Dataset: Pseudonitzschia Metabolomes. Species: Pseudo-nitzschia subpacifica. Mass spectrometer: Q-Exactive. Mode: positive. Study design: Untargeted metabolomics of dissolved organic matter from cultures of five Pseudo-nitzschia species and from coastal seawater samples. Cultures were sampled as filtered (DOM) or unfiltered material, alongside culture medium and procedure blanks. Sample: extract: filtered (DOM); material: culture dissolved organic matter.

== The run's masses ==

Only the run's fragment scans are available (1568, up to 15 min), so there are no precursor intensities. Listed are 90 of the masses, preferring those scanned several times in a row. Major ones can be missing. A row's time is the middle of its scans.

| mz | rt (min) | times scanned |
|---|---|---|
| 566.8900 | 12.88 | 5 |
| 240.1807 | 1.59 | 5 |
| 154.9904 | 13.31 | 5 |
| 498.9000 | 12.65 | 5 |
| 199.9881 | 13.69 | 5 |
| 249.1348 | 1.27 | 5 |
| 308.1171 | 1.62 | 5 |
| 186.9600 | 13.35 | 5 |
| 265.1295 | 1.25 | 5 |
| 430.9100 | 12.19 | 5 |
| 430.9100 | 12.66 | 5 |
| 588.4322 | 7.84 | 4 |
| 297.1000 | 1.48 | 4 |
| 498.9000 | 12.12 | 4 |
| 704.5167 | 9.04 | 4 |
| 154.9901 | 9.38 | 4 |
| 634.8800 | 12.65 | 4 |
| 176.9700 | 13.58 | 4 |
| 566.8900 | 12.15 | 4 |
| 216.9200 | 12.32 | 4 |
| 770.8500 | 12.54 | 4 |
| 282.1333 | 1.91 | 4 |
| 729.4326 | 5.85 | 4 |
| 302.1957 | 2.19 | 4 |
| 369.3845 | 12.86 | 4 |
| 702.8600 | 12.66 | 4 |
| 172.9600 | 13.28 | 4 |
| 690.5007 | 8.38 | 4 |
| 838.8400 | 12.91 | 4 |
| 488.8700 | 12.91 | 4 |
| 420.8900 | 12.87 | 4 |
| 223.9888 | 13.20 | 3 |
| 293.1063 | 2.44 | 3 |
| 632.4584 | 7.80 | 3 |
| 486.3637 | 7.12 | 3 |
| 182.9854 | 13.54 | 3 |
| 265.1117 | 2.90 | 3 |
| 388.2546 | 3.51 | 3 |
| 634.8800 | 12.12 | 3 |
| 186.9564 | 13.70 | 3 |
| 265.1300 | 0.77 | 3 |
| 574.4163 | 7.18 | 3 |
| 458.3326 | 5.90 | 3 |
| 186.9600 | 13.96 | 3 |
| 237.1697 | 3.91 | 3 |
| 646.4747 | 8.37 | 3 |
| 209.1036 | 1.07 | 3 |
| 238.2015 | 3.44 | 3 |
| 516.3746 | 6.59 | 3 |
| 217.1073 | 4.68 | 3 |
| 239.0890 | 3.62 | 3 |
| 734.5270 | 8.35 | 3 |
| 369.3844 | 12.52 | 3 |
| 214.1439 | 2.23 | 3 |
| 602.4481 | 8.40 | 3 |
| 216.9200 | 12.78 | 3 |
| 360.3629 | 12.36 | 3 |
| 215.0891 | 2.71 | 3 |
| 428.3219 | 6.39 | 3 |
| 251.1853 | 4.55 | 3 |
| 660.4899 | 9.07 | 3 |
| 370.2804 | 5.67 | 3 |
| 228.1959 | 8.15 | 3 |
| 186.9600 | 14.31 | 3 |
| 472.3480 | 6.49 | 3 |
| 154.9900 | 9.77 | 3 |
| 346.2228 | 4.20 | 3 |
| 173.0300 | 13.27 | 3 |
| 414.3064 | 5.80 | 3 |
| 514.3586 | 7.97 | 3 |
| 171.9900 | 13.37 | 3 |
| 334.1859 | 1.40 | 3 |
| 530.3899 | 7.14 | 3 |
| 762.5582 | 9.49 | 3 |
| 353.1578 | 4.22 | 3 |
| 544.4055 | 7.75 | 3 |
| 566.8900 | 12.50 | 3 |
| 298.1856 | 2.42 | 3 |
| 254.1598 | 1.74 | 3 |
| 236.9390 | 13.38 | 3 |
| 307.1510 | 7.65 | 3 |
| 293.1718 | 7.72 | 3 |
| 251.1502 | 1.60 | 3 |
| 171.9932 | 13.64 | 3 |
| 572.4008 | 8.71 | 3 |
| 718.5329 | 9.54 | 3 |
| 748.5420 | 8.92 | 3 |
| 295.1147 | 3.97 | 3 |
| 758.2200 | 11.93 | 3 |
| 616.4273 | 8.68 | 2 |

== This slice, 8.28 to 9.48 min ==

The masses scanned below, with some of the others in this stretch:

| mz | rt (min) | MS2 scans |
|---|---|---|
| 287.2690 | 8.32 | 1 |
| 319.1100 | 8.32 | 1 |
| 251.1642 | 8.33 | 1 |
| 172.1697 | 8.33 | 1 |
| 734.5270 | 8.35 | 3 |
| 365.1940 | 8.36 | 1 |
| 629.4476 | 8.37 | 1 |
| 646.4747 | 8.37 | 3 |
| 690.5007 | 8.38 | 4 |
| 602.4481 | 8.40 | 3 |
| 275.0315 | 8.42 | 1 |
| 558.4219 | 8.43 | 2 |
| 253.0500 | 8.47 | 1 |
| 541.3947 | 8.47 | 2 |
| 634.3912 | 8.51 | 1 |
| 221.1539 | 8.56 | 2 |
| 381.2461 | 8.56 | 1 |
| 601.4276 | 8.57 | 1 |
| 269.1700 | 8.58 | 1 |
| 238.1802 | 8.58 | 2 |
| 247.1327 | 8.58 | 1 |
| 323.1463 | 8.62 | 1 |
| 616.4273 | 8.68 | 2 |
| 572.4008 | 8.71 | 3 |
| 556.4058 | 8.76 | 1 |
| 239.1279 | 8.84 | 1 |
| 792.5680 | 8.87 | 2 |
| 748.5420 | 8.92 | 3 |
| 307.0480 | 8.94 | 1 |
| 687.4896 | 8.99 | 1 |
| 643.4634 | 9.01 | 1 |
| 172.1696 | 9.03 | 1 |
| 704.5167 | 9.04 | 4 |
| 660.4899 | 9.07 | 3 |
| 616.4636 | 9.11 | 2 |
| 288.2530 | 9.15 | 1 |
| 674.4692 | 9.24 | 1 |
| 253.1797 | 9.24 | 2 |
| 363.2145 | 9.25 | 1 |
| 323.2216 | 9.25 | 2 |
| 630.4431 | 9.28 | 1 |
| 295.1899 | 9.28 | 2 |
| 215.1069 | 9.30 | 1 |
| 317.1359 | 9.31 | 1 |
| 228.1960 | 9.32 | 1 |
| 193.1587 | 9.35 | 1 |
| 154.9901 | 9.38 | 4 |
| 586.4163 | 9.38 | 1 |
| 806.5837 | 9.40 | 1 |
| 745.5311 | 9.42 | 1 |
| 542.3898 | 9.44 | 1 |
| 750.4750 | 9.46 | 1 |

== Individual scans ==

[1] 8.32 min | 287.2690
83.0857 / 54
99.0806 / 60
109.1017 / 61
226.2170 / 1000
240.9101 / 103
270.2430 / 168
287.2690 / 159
Ion C16H35N2O2+, likely [M+H]+ of C16H34N2O2; structure open. Confidence 0.95.
Chance of each structure for C16H34N2O2 [M+H]+:
N-[2-(2-hydroxyethylamino)ethyl]dodecanamide, CCCCCCCCCCCC(=O)NCCNCCO, p=46%
none of these, p=54%
Annotated peaks:
m/z 287.2690 C16H35N2O2+ precursor
m/z 270.2430 C16H32NO2+ loss of NH3
m/z 226.2170 C14H28NO+ loss of C2H7NO
m/z 109.1017 C8H13+
m/z 99.0806 C6H11O+
m/z 83.0857 C6H11+

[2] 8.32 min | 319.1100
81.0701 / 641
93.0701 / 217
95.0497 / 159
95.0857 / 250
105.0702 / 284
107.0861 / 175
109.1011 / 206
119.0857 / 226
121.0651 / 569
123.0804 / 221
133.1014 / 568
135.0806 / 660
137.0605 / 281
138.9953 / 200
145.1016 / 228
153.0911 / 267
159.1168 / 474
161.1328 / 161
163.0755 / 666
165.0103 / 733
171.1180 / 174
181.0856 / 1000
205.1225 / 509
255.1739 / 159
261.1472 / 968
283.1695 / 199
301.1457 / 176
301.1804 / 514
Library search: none. No formula scored well. Small ions: 161.1328 C12H17+, 159.1168 C12H15+, 145.1016 C11H13+, 135.0806 C9H11O+, 133.1014 C10H13+, 123.0804 C8H11O+, 121.0651 C8H9O+, 119.0857 C9H11+, 109.1011 C8H13+, 107.0861 C8H11+, 105.0702 C8H9+, 95.0857 C7H11+, 95.0497 C6H7O+, 93.0701 C7H9+, 81.0701 C6H9+.

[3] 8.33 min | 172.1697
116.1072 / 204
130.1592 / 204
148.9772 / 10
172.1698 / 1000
Ion C10H22NO+, likely [M+H]+ of C10H21NO; structure open. Confidence 0.98.
Chance of each structure for C10H21NO [M+H]+:
N,N-Dibutylacetamide, CCCCN(CCCC)C(C)=O, p=17%
none of these, p=83%
Annotated peaks:
m/z 172.1698 C10H22NO+ precursor
m/z 130.1592 C8H20N+ loss of C2H2O
m/z 116.1072 C6H14NO+ loss of C4H8

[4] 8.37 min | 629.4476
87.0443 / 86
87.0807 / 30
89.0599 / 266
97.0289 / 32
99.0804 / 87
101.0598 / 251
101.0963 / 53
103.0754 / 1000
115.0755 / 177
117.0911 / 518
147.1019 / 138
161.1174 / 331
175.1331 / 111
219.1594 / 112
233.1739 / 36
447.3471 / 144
Ion C31H65O12+, likely [M+H]+ of C31H64O12; structure open. Confidence 0.91.
Chance of each structure for C31H64O12 [M+H]+:
COCC(O)COC(C)COC(C)COC(C)COC(C)COC(C)COC(C)COC(C)COC(C)COC(C)CO, p=16%
COCCOCCOCCOC(C)COC(C)COC(C)COC(C)COC(C)COC(C)COC(C)COCCOC (in silico), p=4%
none of these, p=80%
Annotated peaks:
m/z 219.1594 C11H23O4+
m/z 175.1331 C9H19O3+
m/z 161.1174 C8H17O3+
m/z 147.1019 C7H15O3+
m/z 117.0911 C6H13O2+
m/z 115.0755 C6H11O2+
m/z 103.0754 C5H11O2+
m/z 101.0963 C6H13O+
m/z 101.0598 C5H9O2+
m/z 99.0804 C6H11O+
m/z 89.0599 C4H9O2+
m/z 87.0443 C4H7O2+

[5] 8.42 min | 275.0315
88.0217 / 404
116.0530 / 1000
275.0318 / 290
Ion C8H16N2NaOS3+, likely [M+Na]+ of C8H16N2OS3; structure open. This ion alone may not settle the call. Confidence 0.92.
Annotated peaks:
m/z 275.0318 C8H16N2NaOS3+ precursor
m/z 116.0530 C5H10NS+
m/z 88.0217 C3H6NS+

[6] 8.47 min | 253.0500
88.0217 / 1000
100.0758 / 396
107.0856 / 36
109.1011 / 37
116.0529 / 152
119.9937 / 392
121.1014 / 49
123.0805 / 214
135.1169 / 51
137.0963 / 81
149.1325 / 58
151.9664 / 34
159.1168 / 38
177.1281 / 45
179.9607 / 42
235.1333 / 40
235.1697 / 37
Appears at about the same time as scan 5, and together they fit one molecule, C8H16N2OS3, as [M+Na]+ there and [M+H]+ here. That would make the ion C8H17N2OS3+.
Chance of each structure for C8H16N2OS3 [M+H]+:
CCN(CC)C(=S)SSC(=O)N(C)C (in silico), p=7%
CCN(CC)C(=O)SSC(=S)N(C)C (in silico), p=6%
none of these, p=87%
Annotated peaks:
m/z 179.9607 C4H6NOS3+ loss of C4H11N
m/z 123.0805 C8H11O+
m/z 119.9937 C3H6NS2+
m/z 116.0529 C5H10NS+
m/z 100.0758 C5H10NO+
m/z 88.0217 C3H6NS+

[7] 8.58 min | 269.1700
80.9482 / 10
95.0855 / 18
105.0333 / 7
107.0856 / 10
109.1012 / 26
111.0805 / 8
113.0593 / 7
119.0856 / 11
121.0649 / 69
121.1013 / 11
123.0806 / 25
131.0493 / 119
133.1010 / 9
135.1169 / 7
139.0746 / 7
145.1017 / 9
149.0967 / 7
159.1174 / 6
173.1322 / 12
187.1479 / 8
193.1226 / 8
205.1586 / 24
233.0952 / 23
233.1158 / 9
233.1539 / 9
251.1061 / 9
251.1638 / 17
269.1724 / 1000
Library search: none. No formula scored well. Small ions: 149.0967 C10H13O+, 135.1169 C10H15+, 133.1010 C10H13+, 123.0806 C8H11O+, 121.1013 C9H13+, 121.0649 C8H9O+, 119.0856 C9H11+, 111.0805 C7H11O+, 109.1012 C8H13+, 107.0856 C8H11+, 95.0855 C7H11+.

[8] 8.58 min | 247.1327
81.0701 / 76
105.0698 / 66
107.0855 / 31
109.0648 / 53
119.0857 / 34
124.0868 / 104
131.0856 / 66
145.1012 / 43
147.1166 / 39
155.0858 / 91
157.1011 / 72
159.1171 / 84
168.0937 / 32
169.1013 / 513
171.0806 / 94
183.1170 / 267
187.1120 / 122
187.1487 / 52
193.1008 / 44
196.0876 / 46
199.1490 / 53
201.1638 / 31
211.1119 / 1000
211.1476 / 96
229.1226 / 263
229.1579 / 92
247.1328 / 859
Ion formula C15H19O3+; adduct and structure open. Confidence 1.00.
Annotated peaks:
m/z 247.1328 C15H19O3+ precursor
m/z 229.1226 C15H17O2+ loss of H2O
m/z 211.1119 C15H15O+ loss of 2 H2O
m/z 193.1008 C15H13+ loss of 3 H2O
m/z 187.1120 C13H15O+ loss of C2H4O2
m/z 183.1170 C14H15+ loss of CH2O2 + H2O
m/z 171.0806 C12H11O+ loss of C3H8O2
m/z 169.1013 C13H13+ loss of C2H6O3
m/z 159.1171 C12H15+ loss of C3H4O3
m/z 157.1011 C12H13+ loss of C3H6O3
m/z 155.0858 C12H11+ loss of C3H8O3
m/z 145.1012 C11H13+
m/z 131.0856 C10H11+
m/z 109.0648 C7H9O+
m/z 105.0698 C8H9+
m/z 81.0701 C6H9+

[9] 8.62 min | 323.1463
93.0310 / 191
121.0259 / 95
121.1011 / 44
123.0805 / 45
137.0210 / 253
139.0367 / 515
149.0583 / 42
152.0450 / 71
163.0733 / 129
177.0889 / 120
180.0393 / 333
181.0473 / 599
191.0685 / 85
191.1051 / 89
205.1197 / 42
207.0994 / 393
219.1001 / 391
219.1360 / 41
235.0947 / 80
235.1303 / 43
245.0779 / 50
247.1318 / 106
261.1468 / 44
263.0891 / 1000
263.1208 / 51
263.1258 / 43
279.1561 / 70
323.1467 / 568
Ion C15H24NaO6+, likely [M+Na]+ of C15H24O6; structure open. Confidence 0.93.
Annotated peaks:
m/z 323.1467 C15H24NaO6+ precursor
m/z 279.1561 C14H24NaO4+ loss of CO2
m/z 263.1258 C13H20NaO4+ loss of C2H4O2
m/z 263.0891 C12H16NaO5+ loss of C3H8O
m/z 261.1468 C14H22NaO3+ loss of CH2O3
m/z 235.1303 C12H20NaO3+ loss of C3H4O3
m/z 235.0947 C11H16NaO4+ loss of C4H8O2
m/z 219.1360 C12H20NaO2+
m/z 219.1001 C11H16NaO3+
m/z 207.0994 C10H16NaO3+
m/z 205.1197 C11H18NaO2+
m/z 191.1051 C10H16NaO2+
m/z 191.0685 C9H12NaO3+
m/z 181.0473 C7H10NaO4+
m/z 177.0889 C9H14NaO2+
m/z 163.0733 C8H12NaO2+
m/z 149.0583 C7H10NaO2+
m/z 139.0367 C5H8NaO3+
m/z 137.0210 C5H6NaO3+
m/z 123.0805 C8H11O+
m/z 121.1011 C9H13+
m/z 121.0259 C5H6NaO2+
m/z 93.0310 C4H6NaO+

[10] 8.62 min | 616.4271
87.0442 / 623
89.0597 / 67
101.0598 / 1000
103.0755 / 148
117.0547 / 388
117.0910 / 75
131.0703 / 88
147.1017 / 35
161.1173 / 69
Ion C29H62NO12+, likely [M+NH4]+ of C29H58O12; structure open. Confidence 0.94.
Chance of each structure for C29H58O12 [M+NH4]+:
CCCCCCOCCOCCOCCOCCOCCOCCOCCOCCOCCOCCC(=O)OCC, p=9%
CCCCCCCOCCOCCOCCOCCOCCOCCOCCOCCOCCOCCC(=O)OC, p=6%
none of these, p=85%
Annotated peaks:
m/z 161.1173 C8H17O3+
m/z 131.0703 C6H11O3+
m/z 117.0910 C6H13O2+
m/z 117.0547 C5H9O3+
m/z 103.0755 C5H11O2+
m/z 101.0598 C5H9O2+
m/z 89.0597 C4H9O2+
m/z 87.0442 C4H7O2+

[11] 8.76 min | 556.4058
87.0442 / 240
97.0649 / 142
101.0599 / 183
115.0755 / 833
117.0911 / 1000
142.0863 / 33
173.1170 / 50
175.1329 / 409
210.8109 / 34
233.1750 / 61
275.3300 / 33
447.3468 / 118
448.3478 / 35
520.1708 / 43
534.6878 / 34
Ion C27H58NO10+, likely [M+NH4]+ of C27H54O10; structure open. Confidence 0.94.
Annotated peaks:
m/z 233.1750 C12H25O4+
m/z 175.1329 C9H19O3+
m/z 173.1170 C9H17O3+
m/z 117.0911 C6H13O2+
m/z 115.0755 C6H11O2+
m/z 101.0599 C5H9O2+
m/z 97.0649 C6H9O+
m/z 87.0442 C4H7O2+

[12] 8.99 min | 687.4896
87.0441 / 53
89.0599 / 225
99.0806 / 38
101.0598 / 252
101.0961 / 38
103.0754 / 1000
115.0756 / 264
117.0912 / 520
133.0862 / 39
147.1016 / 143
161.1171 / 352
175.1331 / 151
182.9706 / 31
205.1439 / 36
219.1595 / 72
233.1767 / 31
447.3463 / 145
Ion formula C34H71O13+; adduct and structure open. This ion alone may not settle the call. Confidence 0.95.
Annotated peaks:
m/z 219.1595 C11H23O4+
m/z 175.1331 C9H19O3+
m/z 161.1171 C8H17O3+
m/z 147.1016 C7H15O3+
m/z 117.0912 C6H13O2+
m/z 115.0756 C6H11O2+
m/z 103.0754 C5H11O2+
m/z 101.0598 C5H9O2+
m/z 89.0599 C4H9O2+
m/z 87.0441 C4H7O2+

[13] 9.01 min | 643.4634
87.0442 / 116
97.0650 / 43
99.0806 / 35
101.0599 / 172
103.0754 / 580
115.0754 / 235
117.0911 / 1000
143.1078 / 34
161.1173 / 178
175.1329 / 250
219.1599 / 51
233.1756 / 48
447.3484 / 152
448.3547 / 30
Ion C32H67O12+, likely [M+H]+ of C32H66O12; structure open. Confidence 0.98.
Chance of each structure for C32H66O12 [M+H]+:
CCOCC(O)COC(C)COC(C)COC(C)COC(C)COC(C)COC(C)COC(C)COC(C)COC(C)CO, p=10%
CC(O)COC(C)COC(C)COC(C)COC(C)COC(C)COC(C)COC(C)COC(C)COC(C)COCCO (in silico), p=9%
CC(CO)OCC(C)OCC(C)OCC(C)OCC(C)OCC(C)OCC(C)OCC(C)OCC(C)OCC(C)OCCO (in silico), p=5%
none of these, p=76%
Annotated peaks:
m/z 233.1756 C12H25O4+
m/z 219.1599 C11H23O4+
m/z 175.1329 C9H19O3+
m/z 161.1173 C8H17O3+
m/z 117.0911 C6H13O2+
m/z 115.0754 C6H11O2+
m/z 103.0754 C5H11O2+
m/z 101.0599 C5H9O2+
m/z 97.0650 C6H9O+
m/z 87.0442 C4H7O2+

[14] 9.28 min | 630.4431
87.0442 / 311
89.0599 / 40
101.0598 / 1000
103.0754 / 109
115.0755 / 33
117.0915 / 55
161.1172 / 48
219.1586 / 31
Ion C30H64NO12+, likely [M+NH4]+ of C30H60O12; structure open. Confidence 0.75.
Annotated peaks:
m/z 161.1172 C8H17O3+
m/z 117.0915 C6H13O2+
m/z 103.0754 C5H11O2+
m/z 101.0598 C5H9O2+
m/z 87.0442 C4H7O2+

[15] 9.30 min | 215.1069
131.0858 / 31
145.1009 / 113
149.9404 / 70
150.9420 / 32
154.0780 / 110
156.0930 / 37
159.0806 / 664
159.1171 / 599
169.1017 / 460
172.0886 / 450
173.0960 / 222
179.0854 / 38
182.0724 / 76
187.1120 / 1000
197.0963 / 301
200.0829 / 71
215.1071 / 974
Ion formula C14H15O2+; adduct and structure open. Confidence 1.00.
Annotated peaks:
m/z 215.1071 C14H15O2+ precursor
m/z 197.0963 C14H13O+ loss of H2O
m/z 187.1120 C13H15O+ loss of CO
m/z 173.0960 C12H13O+ loss of C2H2O
m/z 172.0886 C12H12O+•
m/z 169.1017 C13H13+ loss of CH2O2
m/z 159.1171 C12H15+ loss of C2O2
m/z 159.0806 C11H11O+ loss of C3H4O
m/z 154.0780 C12H10+•
m/z 145.1009 C11H13+ loss of C3H2O2

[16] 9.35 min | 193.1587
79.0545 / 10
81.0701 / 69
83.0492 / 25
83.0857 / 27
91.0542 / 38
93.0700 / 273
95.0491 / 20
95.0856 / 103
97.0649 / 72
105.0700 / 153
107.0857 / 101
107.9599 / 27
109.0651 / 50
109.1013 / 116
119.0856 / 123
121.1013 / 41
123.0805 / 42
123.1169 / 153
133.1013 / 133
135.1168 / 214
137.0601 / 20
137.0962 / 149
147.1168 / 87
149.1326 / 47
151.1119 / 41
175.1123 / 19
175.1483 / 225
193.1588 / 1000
Ion formula C13H21O+; adduct and structure open. Possibly formed in the source. Confidence 1.00.
Annotated peaks:
m/z 193.1588 C13H21O+ precursor
m/z 175.1483 C13H19+ loss of H2O
m/z 151.1119 C10H15O+ loss of C3H6
m/z 149.1326 C11H17+ loss of C2H4O
m/z 147.1168 C11H15+ loss of C2H6O
m/z 137.0962 C9H13O+ loss of C4H8
m/z 135.1168 C10H15+ loss of C3H6O
m/z 133.1013 C10H13+ loss of C3H8O
m/z 123.1169 C9H15+ loss of C4H6O
m/z 123.0805 C8H11O+ loss of C5H10
m/z 121.1013 C9H13+ loss of C4H8O
m/z 119.0856 C9H11+ loss of C4H10O
m/z 109.1013 C8H13+ loss of C5H8O
m/z 109.0651 C7H9O+ loss of C6H12
m/z 107.0857 C8H11+ loss of C5H10O
m/z 105.0700 C8H9+ loss of C5H12O
m/z 97.0649 C6H9O+ loss of C7H12
m/z 95.0856 C7H11+ loss of C6H10O
m/z 95.0491 C6H7O+ loss of C7H14
m/z 93.0700 C7H9+
m/z 91.0542 C7H7+
m/z 83.0857 C6H11+
m/z 83.0492 C5H7O+
m/z 81.0701 C6H9+

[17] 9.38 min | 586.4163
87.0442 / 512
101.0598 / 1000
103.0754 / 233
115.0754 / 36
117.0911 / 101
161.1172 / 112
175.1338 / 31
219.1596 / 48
Best formula C28H56O11 as [M+NH4]+; not identified further.
Annotated peaks:
m/z 219.1596 C11H23O4+
m/z 161.1172 C8H17O3+
m/z 117.0911 C6H13O2+
m/z 103.0754 C5H11O2+
m/z 101.0598 C5H9O2+
m/z 87.0442 C4H7O2+

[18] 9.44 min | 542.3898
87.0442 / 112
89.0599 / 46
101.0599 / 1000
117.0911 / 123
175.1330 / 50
Ion C26H56NO10+, likely [M+NH4]+ of C26H52O10; structure open. Confidence 0.81. Likely class: Carboxylic acids and derivatives.
Chance of each structure for C26H52O10 [M+NH4]+:
CC(=O)OCC(C)OCC(C)OCC(C)OCC(C)OCC(C)OCC(C)OCC(C)OCC(C)O (in silico), p=15%
CC(=O)OCCCOCCCOCCCOCCCOCCCOCCCOCCCOCCCO, p=9%
CC(=O)OC(C)COC(C)COC(C)COC(C)COC(C)COC(C)COC(C)COC(C)CO (in silico), p=3%
none of these, p=73%
Annotated peaks:
m/z 175.1330 C9H19O3+
m/z 117.0911 C6H13O2+
m/z 101.0599 C5H9O2+
m/z 89.0599 C4H9O2+
m/z 87.0442 C4H7O2+

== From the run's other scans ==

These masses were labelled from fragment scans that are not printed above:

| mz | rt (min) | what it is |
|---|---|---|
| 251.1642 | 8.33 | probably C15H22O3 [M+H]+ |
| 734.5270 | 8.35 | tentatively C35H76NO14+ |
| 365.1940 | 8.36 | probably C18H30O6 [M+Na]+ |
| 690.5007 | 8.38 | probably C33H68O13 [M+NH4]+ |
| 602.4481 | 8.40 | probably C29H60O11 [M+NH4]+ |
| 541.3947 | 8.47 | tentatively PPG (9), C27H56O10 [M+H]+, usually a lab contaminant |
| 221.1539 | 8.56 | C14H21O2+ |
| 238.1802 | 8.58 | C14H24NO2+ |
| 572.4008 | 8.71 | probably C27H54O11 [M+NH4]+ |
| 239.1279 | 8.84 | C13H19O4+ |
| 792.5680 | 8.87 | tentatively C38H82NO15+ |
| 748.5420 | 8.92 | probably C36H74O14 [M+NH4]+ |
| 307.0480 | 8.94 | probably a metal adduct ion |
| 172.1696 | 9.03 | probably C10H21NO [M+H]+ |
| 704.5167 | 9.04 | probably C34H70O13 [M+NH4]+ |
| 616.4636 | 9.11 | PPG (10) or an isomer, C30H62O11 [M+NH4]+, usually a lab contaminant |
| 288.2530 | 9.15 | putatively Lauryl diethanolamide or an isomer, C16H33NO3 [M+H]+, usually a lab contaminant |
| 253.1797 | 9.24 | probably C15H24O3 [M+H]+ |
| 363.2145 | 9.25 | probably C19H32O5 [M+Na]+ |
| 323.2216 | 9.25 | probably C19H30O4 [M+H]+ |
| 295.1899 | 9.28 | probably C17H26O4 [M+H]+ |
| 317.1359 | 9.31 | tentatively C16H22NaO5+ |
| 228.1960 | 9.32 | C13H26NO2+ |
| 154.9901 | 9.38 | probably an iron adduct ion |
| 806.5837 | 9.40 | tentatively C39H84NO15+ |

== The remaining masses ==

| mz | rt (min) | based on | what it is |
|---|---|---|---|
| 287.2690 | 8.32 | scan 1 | probably C16H34N2O2 [M+H]+ |
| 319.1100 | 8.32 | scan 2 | unassigned |
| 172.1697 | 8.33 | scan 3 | probably C10H21NO [M+H]+ |
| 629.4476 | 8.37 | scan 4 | probably C31H64O12 [M+H]+ |
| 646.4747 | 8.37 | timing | probably [M+NH4]+ of the molecule that gives 629.4476 (C31H64O12) |
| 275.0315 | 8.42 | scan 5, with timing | probably [M+Na]+ of the molecule that gives 253.0500 (C8H16N2OS3) |
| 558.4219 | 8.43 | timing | probably [M+NH4]+ of the molecule that gives 541.3947 (tentatively PPG (9)), usually a lab contaminant |
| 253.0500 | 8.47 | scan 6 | probably C8H16N2OS3 [M+H]+ |
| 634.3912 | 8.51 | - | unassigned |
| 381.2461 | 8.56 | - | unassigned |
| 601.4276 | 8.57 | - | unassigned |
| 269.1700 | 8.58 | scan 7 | unassigned |
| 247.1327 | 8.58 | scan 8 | C15H19O3+ |
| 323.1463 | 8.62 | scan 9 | probably C15H24O6 [M+Na]+ |
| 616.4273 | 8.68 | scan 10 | probably C29H58O12 [M+NH4]+ |
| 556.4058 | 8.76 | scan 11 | probably C27H54O10 [M+NH4]+ |
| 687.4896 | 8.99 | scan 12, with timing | probably [M+H]+ of the molecule that gives 704.5167 (C34H70O13) |
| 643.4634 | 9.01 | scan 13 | probably C32H66O12 [M+H]+ |
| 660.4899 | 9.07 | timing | probably [M+NH4]+ of the molecule that gives 643.4634 (C32H66O12) |
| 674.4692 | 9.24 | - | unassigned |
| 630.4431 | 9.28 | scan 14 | probably C30H60O12 [M+NH4]+ |
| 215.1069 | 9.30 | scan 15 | C14H15O2+ |
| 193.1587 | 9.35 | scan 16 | C13H21O+ |
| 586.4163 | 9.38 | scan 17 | probably C28H56O11 [M+NH4]+ |
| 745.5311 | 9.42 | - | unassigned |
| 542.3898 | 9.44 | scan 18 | probably C26H52O10 [M+NH4]+ |
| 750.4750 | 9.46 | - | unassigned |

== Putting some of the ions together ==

- At 8.37 min, 2 masses probably come from one molecule, C31H64O12: 629.4476 [M+H]+ and 646.4747 [M+NH4]+.
- At 8.47 min, 2 masses probably come from one molecule, C8H16N2OS3: 253.0500 [M+H]+ and 275.0315 [M+Na]+.
- At 8.47 min, 2 masses probably come from one molecule, tentatively PPG (9) (C27H56O10), usually a lab contaminant: 541.3947 [M+H]+ and 558.4219 [M+NH4]+.
- At 9.01 min, 2 masses probably come from one molecule, C32H66O12: 643.4634 [M+H]+ and 660.4899 [M+NH4]+.
- At 9.04 min, 2 masses probably come from one molecule, C34H70O13: 704.5167 [M+NH4]+ and 687.4896 [M+H]+.